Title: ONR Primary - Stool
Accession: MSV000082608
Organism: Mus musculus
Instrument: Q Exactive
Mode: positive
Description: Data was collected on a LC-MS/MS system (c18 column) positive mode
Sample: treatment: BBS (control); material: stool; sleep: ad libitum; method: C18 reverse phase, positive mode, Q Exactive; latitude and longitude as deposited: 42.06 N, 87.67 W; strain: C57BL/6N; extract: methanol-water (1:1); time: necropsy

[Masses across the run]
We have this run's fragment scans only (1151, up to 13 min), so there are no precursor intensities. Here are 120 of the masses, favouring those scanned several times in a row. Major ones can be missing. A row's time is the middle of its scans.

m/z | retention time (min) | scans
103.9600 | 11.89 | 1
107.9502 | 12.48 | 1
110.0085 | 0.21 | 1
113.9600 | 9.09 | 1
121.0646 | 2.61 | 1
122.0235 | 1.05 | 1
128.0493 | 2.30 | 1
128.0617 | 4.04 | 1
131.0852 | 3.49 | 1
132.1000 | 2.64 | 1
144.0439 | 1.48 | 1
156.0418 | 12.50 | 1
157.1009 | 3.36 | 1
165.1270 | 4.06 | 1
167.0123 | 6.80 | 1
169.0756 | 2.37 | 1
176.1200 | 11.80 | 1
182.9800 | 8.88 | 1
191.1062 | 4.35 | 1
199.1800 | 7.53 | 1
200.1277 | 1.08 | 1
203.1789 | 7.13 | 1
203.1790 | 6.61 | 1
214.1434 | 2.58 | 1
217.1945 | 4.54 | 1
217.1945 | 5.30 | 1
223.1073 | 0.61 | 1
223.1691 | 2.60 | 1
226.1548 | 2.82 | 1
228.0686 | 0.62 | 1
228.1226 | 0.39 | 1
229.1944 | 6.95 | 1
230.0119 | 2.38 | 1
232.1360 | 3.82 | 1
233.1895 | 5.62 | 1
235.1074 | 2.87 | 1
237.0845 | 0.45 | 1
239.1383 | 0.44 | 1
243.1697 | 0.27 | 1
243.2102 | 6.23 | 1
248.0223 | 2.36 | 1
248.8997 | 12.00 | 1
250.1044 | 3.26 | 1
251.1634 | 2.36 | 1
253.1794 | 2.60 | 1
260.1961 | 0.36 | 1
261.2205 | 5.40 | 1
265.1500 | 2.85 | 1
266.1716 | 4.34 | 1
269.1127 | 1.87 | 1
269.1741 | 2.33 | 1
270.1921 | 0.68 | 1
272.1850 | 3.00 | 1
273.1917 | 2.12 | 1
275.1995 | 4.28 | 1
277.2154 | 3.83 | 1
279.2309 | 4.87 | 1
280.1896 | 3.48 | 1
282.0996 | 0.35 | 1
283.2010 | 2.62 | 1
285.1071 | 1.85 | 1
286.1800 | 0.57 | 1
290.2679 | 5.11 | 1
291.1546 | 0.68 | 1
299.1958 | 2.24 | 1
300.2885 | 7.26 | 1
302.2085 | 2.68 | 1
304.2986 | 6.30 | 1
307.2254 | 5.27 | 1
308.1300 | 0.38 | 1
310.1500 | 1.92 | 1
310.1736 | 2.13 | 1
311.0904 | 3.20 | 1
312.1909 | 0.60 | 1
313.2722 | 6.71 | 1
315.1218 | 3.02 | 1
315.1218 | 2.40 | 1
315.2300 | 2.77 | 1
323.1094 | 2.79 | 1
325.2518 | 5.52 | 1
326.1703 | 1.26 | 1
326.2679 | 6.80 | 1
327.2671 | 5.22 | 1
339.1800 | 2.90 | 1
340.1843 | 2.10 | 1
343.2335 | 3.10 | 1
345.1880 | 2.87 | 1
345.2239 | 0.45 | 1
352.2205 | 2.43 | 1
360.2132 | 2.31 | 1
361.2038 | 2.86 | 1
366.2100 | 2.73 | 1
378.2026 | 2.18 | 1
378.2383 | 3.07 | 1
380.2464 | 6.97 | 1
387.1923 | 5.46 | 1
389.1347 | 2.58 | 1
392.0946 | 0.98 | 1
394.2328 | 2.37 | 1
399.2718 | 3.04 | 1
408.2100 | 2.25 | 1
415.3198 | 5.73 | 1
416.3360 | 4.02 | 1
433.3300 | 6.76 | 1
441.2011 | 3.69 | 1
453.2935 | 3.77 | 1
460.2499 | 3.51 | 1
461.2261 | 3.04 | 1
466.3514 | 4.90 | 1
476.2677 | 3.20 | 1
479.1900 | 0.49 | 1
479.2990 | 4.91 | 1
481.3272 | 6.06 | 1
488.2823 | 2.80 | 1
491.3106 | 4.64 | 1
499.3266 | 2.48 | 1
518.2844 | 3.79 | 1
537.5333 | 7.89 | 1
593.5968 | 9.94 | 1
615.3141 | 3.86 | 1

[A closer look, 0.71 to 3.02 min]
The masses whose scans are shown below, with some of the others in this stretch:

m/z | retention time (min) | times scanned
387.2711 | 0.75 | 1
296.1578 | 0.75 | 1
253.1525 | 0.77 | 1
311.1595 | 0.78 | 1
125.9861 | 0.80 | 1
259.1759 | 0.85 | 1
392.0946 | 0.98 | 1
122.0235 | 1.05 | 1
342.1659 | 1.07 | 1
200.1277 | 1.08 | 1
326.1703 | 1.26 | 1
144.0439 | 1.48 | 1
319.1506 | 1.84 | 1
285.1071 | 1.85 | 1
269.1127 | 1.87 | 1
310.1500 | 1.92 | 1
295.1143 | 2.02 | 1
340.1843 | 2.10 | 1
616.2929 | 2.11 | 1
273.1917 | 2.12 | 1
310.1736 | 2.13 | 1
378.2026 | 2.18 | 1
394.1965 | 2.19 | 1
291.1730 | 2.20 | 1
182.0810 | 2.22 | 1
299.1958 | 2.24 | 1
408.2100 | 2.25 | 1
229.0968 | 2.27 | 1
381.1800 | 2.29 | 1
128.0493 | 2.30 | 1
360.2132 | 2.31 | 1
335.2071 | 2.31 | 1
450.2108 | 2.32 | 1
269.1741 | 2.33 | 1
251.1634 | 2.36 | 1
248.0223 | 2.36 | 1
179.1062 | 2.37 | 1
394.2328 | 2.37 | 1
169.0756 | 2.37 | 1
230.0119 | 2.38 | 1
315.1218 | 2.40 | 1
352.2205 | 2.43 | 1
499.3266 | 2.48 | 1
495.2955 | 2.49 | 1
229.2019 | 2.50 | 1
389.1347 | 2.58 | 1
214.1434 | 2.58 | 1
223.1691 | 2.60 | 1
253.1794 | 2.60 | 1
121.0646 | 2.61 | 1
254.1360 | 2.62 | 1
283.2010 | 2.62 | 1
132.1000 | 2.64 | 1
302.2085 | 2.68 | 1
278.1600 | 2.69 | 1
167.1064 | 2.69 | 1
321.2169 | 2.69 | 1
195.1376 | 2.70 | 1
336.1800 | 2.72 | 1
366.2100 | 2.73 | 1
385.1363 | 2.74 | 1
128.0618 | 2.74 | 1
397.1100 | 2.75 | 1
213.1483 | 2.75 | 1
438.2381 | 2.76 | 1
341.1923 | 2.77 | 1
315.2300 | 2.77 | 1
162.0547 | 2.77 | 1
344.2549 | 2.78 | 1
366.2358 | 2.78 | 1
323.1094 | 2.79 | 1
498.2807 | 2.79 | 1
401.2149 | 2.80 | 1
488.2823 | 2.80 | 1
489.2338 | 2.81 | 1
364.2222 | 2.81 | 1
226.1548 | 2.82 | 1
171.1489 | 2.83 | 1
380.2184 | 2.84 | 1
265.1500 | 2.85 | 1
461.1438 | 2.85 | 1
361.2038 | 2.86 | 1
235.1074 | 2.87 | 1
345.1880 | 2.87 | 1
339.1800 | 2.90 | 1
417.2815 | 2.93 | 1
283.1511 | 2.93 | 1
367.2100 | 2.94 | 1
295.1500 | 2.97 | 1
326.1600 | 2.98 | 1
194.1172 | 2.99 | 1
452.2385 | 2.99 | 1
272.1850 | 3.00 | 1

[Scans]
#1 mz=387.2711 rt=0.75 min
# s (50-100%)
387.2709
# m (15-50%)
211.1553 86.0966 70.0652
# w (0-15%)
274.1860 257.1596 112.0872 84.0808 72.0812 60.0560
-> Likely formula C17H34N6O4 ([M+H]+, ion C17H35N6O4+). Confidence 0.96.
Possible structures for C17H34N6O4 [M+H]+ (probability):
  Arg-Val-Ile, CCC(C)C(NC(=O)C(NC(=O)C(N)CCCN=C(N)N)C(C)C)C(=O)O (0.18)
  Arg-Val-Leu, CC(C)CC(NC(=O)C(NC(=O)C(N)CCCN=C(N)N)C(C)C)C(=O)O (0.05)
  none of these (0.77)
Peak formulas, by exact mass:
  387.2709 C17H35N6O4+ precursor
  274.1860 C11H24N5O3+
  257.1596 C11H21N4O3+
  211.1553 C10H19N4O+
  112.0872 C5H10N3+
  86.0966 C5H12N+
  84.0808 C5H10N+
  72.0812 C4H10N+
  70.0652 C4H8N+

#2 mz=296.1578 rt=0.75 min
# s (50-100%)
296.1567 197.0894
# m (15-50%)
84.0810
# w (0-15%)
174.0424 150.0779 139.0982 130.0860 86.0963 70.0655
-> Small ions: 130.0860 C6H12NO2+, 86.0963 C5H12N+, 84.0810 C5H10N+, 70.0655 C4H8N+. Often a marker: 84.0810 (lysine or pipecolate immonium), 70.0655 (proline immonium); isomers are possible.

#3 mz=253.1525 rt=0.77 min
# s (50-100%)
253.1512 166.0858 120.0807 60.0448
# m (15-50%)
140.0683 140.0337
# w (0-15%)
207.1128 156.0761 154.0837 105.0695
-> Likely formula C11H22N2O3 ([M+Na]+, ion C11H22N2NaO3+). Confidence 0.95. Likely class: Carboxylic acids and derivatives.
Possible structures for C11H22N2O3 [M+Na]+ (probability):
  ValylIsoleucine, CCC(C)C(NC(=O)C(N)C(C)C)C(=O)O (0.05)
  Valylleucine, CC(C)CC(NC(=O)C(N)C(C)C)C(=O)O (0.04)
  H-Ile-Val-OH, CCC(C)C(N)C(=O)NC(C(=O)O)C(C)C (0.03)
  Leucylvaline, CC(C)CC(N)C(=O)NC(C(=O)O)C(C)C (0.03)
  none of these (0.85)
Peak formulas, by exact mass:
  253.1512 C11H22N2NaO3+ precursor
  166.0858 C9H12NO2+
  154.0837 C6H13NNaO2+ loss of C5H9NO
  140.0683 C5H11NNaO2+
  120.0807 C8H10N+
  105.0695 C8H9+
  60.0448 C2H6NO+

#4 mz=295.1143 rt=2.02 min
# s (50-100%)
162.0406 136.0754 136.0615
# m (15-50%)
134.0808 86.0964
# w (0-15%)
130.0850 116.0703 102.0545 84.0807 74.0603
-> Likely formula C11H14N6O4 ([M+H]+, ion C11H15N6O4+). Confidence 0.96.
Possible structures for C11H14N6O4 [M+H]+ (probability):
  COC(=O)C(NC(=O)Nc1ncnc2nc[nH]c12)C(C)O (in silico) (0.21)
  none of these (0.79)
Peak formulas, by exact mass:
  162.0406 C6H4N5O+
  136.0754 C8H10NO+
  136.0615 C5H6N5+
  134.0808 C5H12NO3+
  116.0703 C5H10NO2+
  102.0545 C4H8NO2+
  86.0964 C5H12N+
  84.0807 C5H10N+
  74.0603 C3H8NO+

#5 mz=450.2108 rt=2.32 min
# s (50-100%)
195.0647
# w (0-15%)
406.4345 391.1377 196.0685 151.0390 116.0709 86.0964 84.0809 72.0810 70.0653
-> Composition C23H32NO8+; not identified further. Confidence 0.95.
Possible structures for C23H32NO8 [M]+ (probability):
  COc1cc(C(O)C(CO)Oc2ccc(C(=O)OCC[N+](C)(C)C)cc2OC)ccc1O (in silico) (0.17)
  none of these (0.83)
Peak formulas, by exact mass:
  391.1377 C20H23O8+ loss of C3H9N
  195.0647 C10H11O4+
  151.0390 C8H7O3+

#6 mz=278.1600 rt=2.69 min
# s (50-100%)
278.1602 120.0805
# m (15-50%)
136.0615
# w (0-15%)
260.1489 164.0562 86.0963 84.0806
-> Formula candidates: C13H20N5O2+, score 0.76. If right, neutral C13H19N5O2, [M+H]+. If C13H20N5O2+: assigned ions: 136.0615 C5H6N5+, 120.0805 C8H10N+, 86.0963 C5H12N+.

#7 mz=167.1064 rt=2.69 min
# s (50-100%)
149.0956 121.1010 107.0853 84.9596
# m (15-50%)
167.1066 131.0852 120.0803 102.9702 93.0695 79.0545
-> Mass differences fit H2O to 149.0956, 2 H2O to 131.0852, CH2O2 to 121.1010, C2H4O2 to 107.0853. Small ions: 149.0956 C10H13O+, 121.1010 C9H13+, 120.0803 C8H10N+, 107.0853 C8H11+, 93.0695 C7H9+, 79.0545 C6H7+. Often a marker: 120.0803 (phenylalanine immonium); isomers are possible.

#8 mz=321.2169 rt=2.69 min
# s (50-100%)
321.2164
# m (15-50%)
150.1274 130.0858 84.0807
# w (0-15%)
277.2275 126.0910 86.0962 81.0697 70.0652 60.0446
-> Formula candidates: C18H29N2O3+, score 0.84. If right, neutral C18H28N2O3, [M+H]+. If C18H29N2O3+: assigned ions: 277.2275 C17H29N2O+, 150.1274 C10H16N+, 130.0858 C6H12NO2+, 126.0910 C7H12NO+, 86.0962 C5H12N+, 84.0807 C5H10N+, 81.0697 C6H9+, 70.0652 C4H8N+, 60.0446 C2H6NO+.

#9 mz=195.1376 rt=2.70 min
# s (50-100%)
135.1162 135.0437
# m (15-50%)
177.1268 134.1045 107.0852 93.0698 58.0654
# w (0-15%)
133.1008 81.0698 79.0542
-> Likely formula C12H18O2 ([M+H]+, ion C12H19O2+). Confidence 0.76.
Possible structures (probability):
  C=C(C)C1CC=C(C)C(OC(C)=O)C1 as [M+H]+ (0.34)
  cucurbic acid, CCC=CCC1C(O)CCC1CC(=O)O as [M+H-H2O]+ (0.04)
  none of these (0.62)
Peak formulas, by exact mass:
  177.1268 C12H17O+ loss of H2O
  135.1162 C10H15+ loss of C2H4O2
  133.1008 C10H13+ loss of C2H6O2
  107.0852 C8H11+ loss of C4H8O2
  93.0698 C7H9+
  81.0698 C6H9+
  79.0542 C6H7+

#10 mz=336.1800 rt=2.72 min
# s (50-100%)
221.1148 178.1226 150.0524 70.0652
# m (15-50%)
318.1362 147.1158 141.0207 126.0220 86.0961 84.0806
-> Small ions: 86.0961 C5H12N+, 84.0806 C5H10N+, 70.0652 C4H8N+. Often a marker: 86.0961 (leucine or isoleucine immonium), 84.0806 (lysine or pipecolate immonium), 70.0652 (proline immonium); isomers are possible.

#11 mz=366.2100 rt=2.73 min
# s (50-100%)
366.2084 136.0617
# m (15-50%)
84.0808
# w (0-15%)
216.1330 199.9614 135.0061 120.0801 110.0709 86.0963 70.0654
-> Small ions: 136.0617 C5H6N5+, 110.0709 C5H8N3+, 86.0963 C5H12N+, 84.0808 C5H10N+, 70.0654 C4H8N+. Often a marker: 136.0617 (protonated adenine), 84.0808 (lysine or pipecolate immonium); isomers are possible.

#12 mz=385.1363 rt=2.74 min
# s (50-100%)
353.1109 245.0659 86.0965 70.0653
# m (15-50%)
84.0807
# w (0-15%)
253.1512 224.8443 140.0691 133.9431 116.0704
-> Tentative composition C18H22N2NaO6+. Another ion of the same compound would help confirm this. Confidence 0.55.
Peak formulas, by exact mass:
  353.1109 C17H18N2NaO5+ loss of CH4O
  245.0659 C11H12NNaO4+•
  116.0704 C5H10NO2+
  86.0965 C5H12N+
  84.0807 C5H10N+
  70.0653 C4H8N+

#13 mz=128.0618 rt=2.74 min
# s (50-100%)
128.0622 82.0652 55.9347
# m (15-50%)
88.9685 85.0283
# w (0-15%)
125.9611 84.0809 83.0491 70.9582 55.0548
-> Reads as inorganic or metal-containing ion. This scan alone may not settle the call. Confidence 0.78.

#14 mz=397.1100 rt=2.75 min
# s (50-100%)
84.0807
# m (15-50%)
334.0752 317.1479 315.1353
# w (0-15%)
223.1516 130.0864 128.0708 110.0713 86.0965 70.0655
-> Tentative composition C17H18N4NaO6+. Another ion of the same compound would help confirm this. Confidence 0.62.
Peak formulas, by exact mass:
  130.0864 C6H12NO2+
  128.0708 C6H10NO2+
  110.0713 C5H8N3+
  86.0965 C5H12N+
  84.0807 C5H10N+
  70.0655 C4H8N+

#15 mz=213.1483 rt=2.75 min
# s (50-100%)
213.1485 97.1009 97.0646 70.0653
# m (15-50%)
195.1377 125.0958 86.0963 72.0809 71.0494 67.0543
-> Mass differences fit H2O to 195.1377. Small ions: 125.0958 C8H13O+, 97.1009 C7H13+, 97.0646 C6H9O+, 71.0494 C4H7O+, 67.0543 C5H7+.

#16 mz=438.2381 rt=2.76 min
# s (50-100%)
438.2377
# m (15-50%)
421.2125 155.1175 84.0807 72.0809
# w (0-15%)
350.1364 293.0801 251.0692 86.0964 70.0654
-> Tentatively Lunarine, O=C1CCC23C=CC(=O)NCCCCNCCCNC(=O)C=Cc4ccc(c2c4)OC3C1 or a related isomer (C25H31N3O4, [M+H]+). Confidence 0.67.
Possible structures for C25H31N3O4 [M+H]+ (probability):
  Lunarine, O=C1CCC23C=CC(=O)NCCCCNCCCNC(=O)C=Cc4ccc(c2c4)OC3C1 (0.36)
  O=C1CCC23C=CC(=O)NCCCNCCCCNC(=O)C=Cc4ccc(c2c4)OC3C1 (0.11)
  none of these (0.53)
Peak formulas, by exact mass:
  438.2377 C25H32N3O4+ precursor
  421.2125 C25H29N2O4+ loss of NH3
  293.0801 C18H13O4+
  251.0692 C16H11O3+
  155.1175 C8H15N2O+
  86.0964 C5H12N+
  84.0807 C5H10N+
  72.0809 C4H10N+
  70.0654 C4H8N+

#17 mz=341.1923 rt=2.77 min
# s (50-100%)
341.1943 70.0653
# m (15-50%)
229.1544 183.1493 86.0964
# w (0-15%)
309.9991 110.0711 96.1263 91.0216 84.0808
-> Small ions: 110.0711 C5H8N3+, 86.0964 C5H12N+, 84.0808 C5H10N+, 70.0653 C4H8N+. Often a marker: 86.0964 (leucine or isoleucine immonium), 70.0653 (proline immonium); isomers are possible. Formula candidates: C14H25N6O4+, score 0.28.

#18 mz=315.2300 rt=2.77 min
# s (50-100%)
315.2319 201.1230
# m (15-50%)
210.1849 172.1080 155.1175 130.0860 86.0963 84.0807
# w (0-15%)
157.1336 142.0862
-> Small ions: 86.0963 C5H12N+, 84.0807 C5H10N+. Often a marker: 86.0963 (leucine or isoleucine immonium), 84.0807 (lysine or pipecolate immonium); isomers are possible.

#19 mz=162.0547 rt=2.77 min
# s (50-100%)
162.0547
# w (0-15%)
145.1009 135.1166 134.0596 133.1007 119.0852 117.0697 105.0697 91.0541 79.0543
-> Likely formula C9H7NO2 ([M+H]+, ion C9H8NO2+).

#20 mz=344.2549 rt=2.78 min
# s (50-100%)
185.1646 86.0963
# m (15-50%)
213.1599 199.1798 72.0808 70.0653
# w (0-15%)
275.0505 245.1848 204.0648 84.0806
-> Likely formula C17H33N3O4 ([M+H]+, ion C17H34N3O4+). Confidence 0.98.
Possible structures for C17H33N3O4 [M+H]+ (probability):
  Val-Ile-Ile, CCC(C)C(NC(=O)C(NC(=O)C(N)C(C)C)C(C)CC)C(=O)O (0.06)
  Val-Ile-Leu, CCC(C)C(NC(=O)C(N)C(C)C)C(=O)NC(CC(C)C)C(=O)O (0.04)
  Val-Leu-Ile, CCC(C)C(NC(=O)C(CC(C)C)NC(=O)C(N)C(C)C)C(=O)O (0.03)
  none of these (0.87)
Peak formulas, by exact mass:
  213.1599 C11H21N2O2+
  199.1798 C11H23N2O+
  185.1646 C10H21N2O+
  86.0963 C5H12N+
  72.0808 C4H10N+
  70.0653 C4H8N+

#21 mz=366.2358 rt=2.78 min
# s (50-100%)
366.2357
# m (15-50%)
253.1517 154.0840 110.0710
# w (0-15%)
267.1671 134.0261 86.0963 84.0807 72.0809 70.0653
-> Elutes with scan 20, and together they fit one molecule, C17H33N3O4, as [M+H]+ there and [M+Na]+ here. That would make the ion C17H33N3NaO4+.
Peak formulas, by exact mass:
  366.2357 C17H33N3NaO4+ precursor
  267.1671 C12H24N2NaO3+ loss of C5H9NO
  253.1517 C11H22N2NaO3+
  154.0840 C6H13NNaO2+
  110.0710 C5H8N3+
  86.0963 C5H12N+
  84.0807 C5H10N+
  72.0809 C4H10N+
  70.0653 C4H8N+

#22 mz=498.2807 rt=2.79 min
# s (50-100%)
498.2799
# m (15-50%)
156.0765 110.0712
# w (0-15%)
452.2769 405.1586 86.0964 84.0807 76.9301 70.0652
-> Tentative composition C24H40N3O8+. This scan alone may not settle the call. Confidence 0.75.
Peak formulas, by exact mass:
  498.2799 C24H40N3O8+ precursor
  156.0765 C6H10N3O2+
  110.0712 C5H8N3+
  86.0964 C5H12N+
  84.0807 C5H10N+
  70.0652 C4H8N+

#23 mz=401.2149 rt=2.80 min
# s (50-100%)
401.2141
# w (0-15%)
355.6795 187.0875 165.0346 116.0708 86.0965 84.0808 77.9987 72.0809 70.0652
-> Small ions: 116.0708 C5H10NO2+, 86.0965 C5H12N+, 84.0808 C5H10N+, 72.0809 C4H10N+, 70.0652 C4H8N+. Often a marker: 86.0965 (leucine or isoleucine immonium), 84.0808 (lysine or pipecolate immonium), 70.0652 (proline immonium); isomers are possible.

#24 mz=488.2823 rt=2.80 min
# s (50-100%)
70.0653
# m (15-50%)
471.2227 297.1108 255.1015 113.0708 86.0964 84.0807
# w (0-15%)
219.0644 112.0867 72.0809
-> Small ions: 113.0708 C5H9N2O+, 112.0867 C5H10N3+, 86.0964 C5H12N+, 84.0807 C5H10N+, 72.0809 C4H10N+, 70.0653 C4H8N+. Often a marker: 86.0964 (leucine or isoleucine immonium), 84.0807 (lysine or pipecolate immonium), 70.0653 (proline immonium); isomers are possible.

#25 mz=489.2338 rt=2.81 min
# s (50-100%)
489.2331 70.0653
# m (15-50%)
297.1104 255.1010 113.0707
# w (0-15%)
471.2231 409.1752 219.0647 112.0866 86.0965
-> Mass differences fit H2O to 471.2231. Small ions: 113.0707 C5H9N2O+, 112.0866 C5H10N3+, 86.0965 C5H12N+, 70.0653 C4H8N+. Often a marker: 70.0653 (proline immonium); isomers are possible. Formula candidates: C24H33N4O7+, score 0.48.

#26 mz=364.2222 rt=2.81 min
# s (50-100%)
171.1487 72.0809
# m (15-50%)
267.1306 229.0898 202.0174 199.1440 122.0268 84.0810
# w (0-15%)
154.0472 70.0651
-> Tentatively Val-Val-Phe, CC(C)C(N)C(=O)NC(C(=O)NC(Cc1ccccc1)C(=O)O)C(C)C or a related isomer (C19H29N3O4, [M+H]+). Confidence 0.62. Likely class: Polypeptides.
Peak formulas, by exact mass:
  199.1440 C10H19N2O2+
  171.1487 C9H19N2O+
  84.0810 C5H10N+
  72.0809 C4H10N+
  70.0651 C4H8N+

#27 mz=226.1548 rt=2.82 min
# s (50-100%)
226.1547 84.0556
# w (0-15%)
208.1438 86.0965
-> Likely formula C11H19N3O2 ([M+H]+, ion C11H20N3O2+). This scan alone may not settle the call. Confidence 0.76.
Possible structures for C11H19N3O2 [M+H]+ (probability):
  CC(C)=CCCC(C(=O)O)C1CNC(N)=N1 (0.13)
  CC1CCCC(C2CNC(N)=N2)C(=O)OC1 (0.03)
  none of these (0.84)
Peak formulas, by exact mass:
  226.1547 C11H20N3O2+ precursor
  208.1438 C11H18N3O+ loss of H2O
  86.0965 C5H12N+
  84.0556 C3H6N3+

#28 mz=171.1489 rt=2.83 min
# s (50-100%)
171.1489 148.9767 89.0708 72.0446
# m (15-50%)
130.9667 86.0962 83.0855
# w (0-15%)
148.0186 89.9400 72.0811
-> [M+H]+ of C9H18N2O; best candidate, uncertain: 3-Cyclohexyl-1,1-dimethylurea, CN(C)C(=O)NC1CCCCC1. Confidence 0.58.
Possible structures for C9H18N2O [M+H]+ (probability):
  3-Cyclohexyl-1,1-dimethylurea, CN(C)C(=O)NC1CCCCC1 (0.58)
  none of these (0.42)
Peak formulas, by exact mass:
  171.1489 C9H19N2O+ precursor
  89.0708 C3H9N2O+ loss of C6H10
  86.0962 C5H12N+ loss of C4H7NO
  83.0855 C6H11+ loss of C3H8N2O
  72.0811 C4H10N+ loss of C5H9NO
  72.0446 C3H6NO+ loss of C6H13N

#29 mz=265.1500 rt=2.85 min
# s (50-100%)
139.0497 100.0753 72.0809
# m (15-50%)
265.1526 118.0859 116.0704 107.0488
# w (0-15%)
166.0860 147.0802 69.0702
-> Small ions: 118.0859 C5H12NO2+, 116.0704 C5H10NO2+, 100.0753 C5H10NO+, 72.0809 C4H10N+.

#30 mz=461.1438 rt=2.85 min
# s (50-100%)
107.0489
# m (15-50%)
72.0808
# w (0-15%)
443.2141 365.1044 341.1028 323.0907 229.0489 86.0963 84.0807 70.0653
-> Small ions: 107.0489 C7H7O+, 86.0963 C5H12N+, 72.0808 C4H10N+, 70.0653 C4H8N+. Formula candidates: C24H21N4O6+, score 0.28.

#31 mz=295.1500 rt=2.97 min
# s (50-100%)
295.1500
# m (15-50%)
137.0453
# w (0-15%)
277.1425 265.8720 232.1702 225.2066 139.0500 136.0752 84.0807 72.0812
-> Formula candidates: C12H19N6O3+, score 0.54. If right, neutral C12H18N6O3, [M+H]+. If C12H19N6O3+: assigned ions: 137.0453 C5H5N4O+, 136.0752 C8H10NO+, 84.0807 C5H10N+, 72.0812 C4H10N+.

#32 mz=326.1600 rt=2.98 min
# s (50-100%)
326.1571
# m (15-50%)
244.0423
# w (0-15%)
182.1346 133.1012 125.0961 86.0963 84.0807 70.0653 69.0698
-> Small ions: 133.1012 C10H13+, 125.0961 C8H13O+, 86.0963 C5H12N+, 84.0807 C5H10N+, 70.0653 C4H8N+, 69.0698 C5H9+. Often a marker: 86.0963 (leucine or isoleucine immonium), 84.0807 (lysine or pipecolate immonium), 70.0653 (proline immonium); isomers are possible.

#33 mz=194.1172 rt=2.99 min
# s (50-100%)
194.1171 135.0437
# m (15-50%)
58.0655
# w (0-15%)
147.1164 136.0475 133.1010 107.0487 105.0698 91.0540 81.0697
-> Tentatively (4-carboxyphenyl)methyl-trimethylazanium, C[N+](C)(C)Cc1ccc(C(=O)O)cc1 or a related isomer (C11H16NO2, [M]+). Confidence 0.52.
Possible structures for C11H16NO2 [M]+ (probability):
  (4-carboxyphenyl)methyl-trimethylazanium, C[N+](C)(C)Cc1ccc(C(=O)O)cc1 (0.48)
  (3-carboxyphenyl)methyl-trimethylazanium, C[N+](C)(C)Cc1cccc(C(=O)O)c1 (0.06)
  none of these (0.46)
Peak formulas, by exact mass:
  194.1171 C11H16NO2+ precursor
  135.0437 C8H7O2+ loss of C3H9N
  133.1010 C10H13+ loss of CH3NO2
  107.0487 C7H7O+ loss of C4H9NO
  58.0655 C3H8N+

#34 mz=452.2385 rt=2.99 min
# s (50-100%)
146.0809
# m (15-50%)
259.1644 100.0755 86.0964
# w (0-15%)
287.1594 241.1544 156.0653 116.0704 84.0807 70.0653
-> Likely formula C22H33N3O7 ([M+H]+, ion C22H34N3O7+). Confidence 0.90. Likely class: Carboxylic acids and derivatives.
Peak formulas, by exact mass:
  287.1594 C13H23N2O5+
  259.1644 C12H23N2O4+
  241.1544 C12H21N2O3+
  156.0653 C7H10NO3+
  146.0809 C6H12NO3+
  100.0755 C5H10NO+
  86.0964 C5H12N+

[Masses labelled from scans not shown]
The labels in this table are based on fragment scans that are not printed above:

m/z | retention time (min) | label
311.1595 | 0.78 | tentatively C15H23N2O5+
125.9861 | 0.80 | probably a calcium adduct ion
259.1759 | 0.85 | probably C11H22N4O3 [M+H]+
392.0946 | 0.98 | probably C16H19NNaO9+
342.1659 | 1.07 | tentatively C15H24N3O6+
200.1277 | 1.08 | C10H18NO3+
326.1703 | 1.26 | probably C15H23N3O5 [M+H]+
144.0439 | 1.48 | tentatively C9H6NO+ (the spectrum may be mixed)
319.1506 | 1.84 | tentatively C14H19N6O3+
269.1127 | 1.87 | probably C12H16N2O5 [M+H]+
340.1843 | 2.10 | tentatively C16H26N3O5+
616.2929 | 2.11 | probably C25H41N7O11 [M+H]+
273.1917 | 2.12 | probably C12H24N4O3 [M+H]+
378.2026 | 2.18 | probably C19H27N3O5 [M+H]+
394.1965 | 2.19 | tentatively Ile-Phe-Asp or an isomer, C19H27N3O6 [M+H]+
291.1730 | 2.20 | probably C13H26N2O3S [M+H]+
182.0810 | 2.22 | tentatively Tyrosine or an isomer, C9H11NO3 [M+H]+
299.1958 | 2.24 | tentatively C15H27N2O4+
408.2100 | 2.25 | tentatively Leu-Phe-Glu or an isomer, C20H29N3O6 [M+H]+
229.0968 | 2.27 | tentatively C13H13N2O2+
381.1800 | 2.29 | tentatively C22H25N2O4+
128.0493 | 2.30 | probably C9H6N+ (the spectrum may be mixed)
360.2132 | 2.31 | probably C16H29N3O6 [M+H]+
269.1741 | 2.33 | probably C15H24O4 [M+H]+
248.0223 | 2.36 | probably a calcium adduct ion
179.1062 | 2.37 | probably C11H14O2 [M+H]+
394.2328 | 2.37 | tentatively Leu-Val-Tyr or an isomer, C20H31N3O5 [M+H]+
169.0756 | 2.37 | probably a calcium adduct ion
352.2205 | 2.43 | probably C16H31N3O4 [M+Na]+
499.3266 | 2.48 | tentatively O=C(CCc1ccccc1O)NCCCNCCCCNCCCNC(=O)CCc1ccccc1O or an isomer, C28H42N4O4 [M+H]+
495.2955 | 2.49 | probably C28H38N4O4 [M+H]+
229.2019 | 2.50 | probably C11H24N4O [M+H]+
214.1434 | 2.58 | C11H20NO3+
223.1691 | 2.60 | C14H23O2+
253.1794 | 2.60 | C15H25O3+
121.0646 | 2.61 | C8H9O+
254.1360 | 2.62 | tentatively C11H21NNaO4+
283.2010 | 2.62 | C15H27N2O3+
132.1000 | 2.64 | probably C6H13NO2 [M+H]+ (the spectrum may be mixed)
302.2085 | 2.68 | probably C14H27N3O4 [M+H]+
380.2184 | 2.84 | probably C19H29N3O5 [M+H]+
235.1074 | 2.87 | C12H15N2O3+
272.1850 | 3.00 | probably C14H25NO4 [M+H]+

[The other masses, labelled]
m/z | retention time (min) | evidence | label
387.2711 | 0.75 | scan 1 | probably C17H34N6O4 [M+H]+
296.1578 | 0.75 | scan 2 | unassigned
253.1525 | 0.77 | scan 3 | probably C11H22N2O3 [M+Na]+
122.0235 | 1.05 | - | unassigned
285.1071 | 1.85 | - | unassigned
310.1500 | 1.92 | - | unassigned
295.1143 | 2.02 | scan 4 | probably C11H14N6O4 [M+H]+
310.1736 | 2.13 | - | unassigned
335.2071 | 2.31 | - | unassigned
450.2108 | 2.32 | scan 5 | C23H32NO8+
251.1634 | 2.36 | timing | probably [M+H-H2O]+ of the molecule that gives 269.1741 (C15H24O4)
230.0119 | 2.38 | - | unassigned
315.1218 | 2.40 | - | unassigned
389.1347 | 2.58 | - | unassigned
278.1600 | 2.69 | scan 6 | unassigned
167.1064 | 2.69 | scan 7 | unassigned
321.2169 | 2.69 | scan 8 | unassigned
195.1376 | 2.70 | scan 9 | probably C12H18O2 [M+H]+
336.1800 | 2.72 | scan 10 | unassigned
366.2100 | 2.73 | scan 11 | unassigned
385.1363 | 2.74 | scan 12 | tentatively C18H22N2NaO6+
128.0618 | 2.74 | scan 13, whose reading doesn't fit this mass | unassigned
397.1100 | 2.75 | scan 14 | tentatively C17H18N4NaO6+
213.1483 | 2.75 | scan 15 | unassigned
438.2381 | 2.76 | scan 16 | tentatively Lunarine or an isomer, C25H31N3O4 [M+H]+
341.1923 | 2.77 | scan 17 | unassigned
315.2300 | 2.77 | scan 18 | unassigned
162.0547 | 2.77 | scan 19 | probably C9H7NO2 [M+H]+
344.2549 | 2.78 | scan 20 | probably C17H33N3O4 [M+H]+
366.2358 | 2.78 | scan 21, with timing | probably [M+Na]+ of the molecule that gives 344.2549 (C17H33N3O4)
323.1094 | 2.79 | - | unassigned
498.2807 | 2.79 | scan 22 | tentatively C24H40N3O8+
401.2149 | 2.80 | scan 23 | unassigned
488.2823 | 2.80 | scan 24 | unassigned
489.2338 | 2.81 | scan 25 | unassigned
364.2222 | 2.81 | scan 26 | tentatively Val-Val-Phe or an isomer, C19H29N3O4 [M+H]+
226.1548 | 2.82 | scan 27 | probably C11H19N3O2 [M+H]+
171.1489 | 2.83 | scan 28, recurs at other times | tentatively 3-Cyclohexyl-1,1-dimethylurea, C9H18N2O [M+H]+ (perhaps background, or a peak's tail)
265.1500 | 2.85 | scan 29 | unassigned
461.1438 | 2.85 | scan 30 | unassigned
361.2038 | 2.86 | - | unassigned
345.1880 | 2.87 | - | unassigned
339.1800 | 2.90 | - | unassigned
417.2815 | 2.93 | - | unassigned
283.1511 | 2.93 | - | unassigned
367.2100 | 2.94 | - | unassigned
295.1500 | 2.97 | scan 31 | unassigned
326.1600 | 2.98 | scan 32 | unassigned
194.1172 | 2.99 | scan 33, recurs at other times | tentatively (4-carboxyphenyl)methyl-trimethylazanium or an isomer, C11H16NO2 [M]+, usually a lab contaminant (perhaps background, or a peak's tail)
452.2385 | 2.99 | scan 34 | probably C22H33N3O7 [M+H]+

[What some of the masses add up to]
- At 2.33 min, 2 masses probably come from one molecule, C15H24O4: 269.1741 [M+H]+ and 251.1634 [M+H-H2O]+.
- At 2.78 min, 2 masses probably come from one molecule, C17H33N3O4: 344.2549 [M+H]+ and 366.2358 [M+Na]+.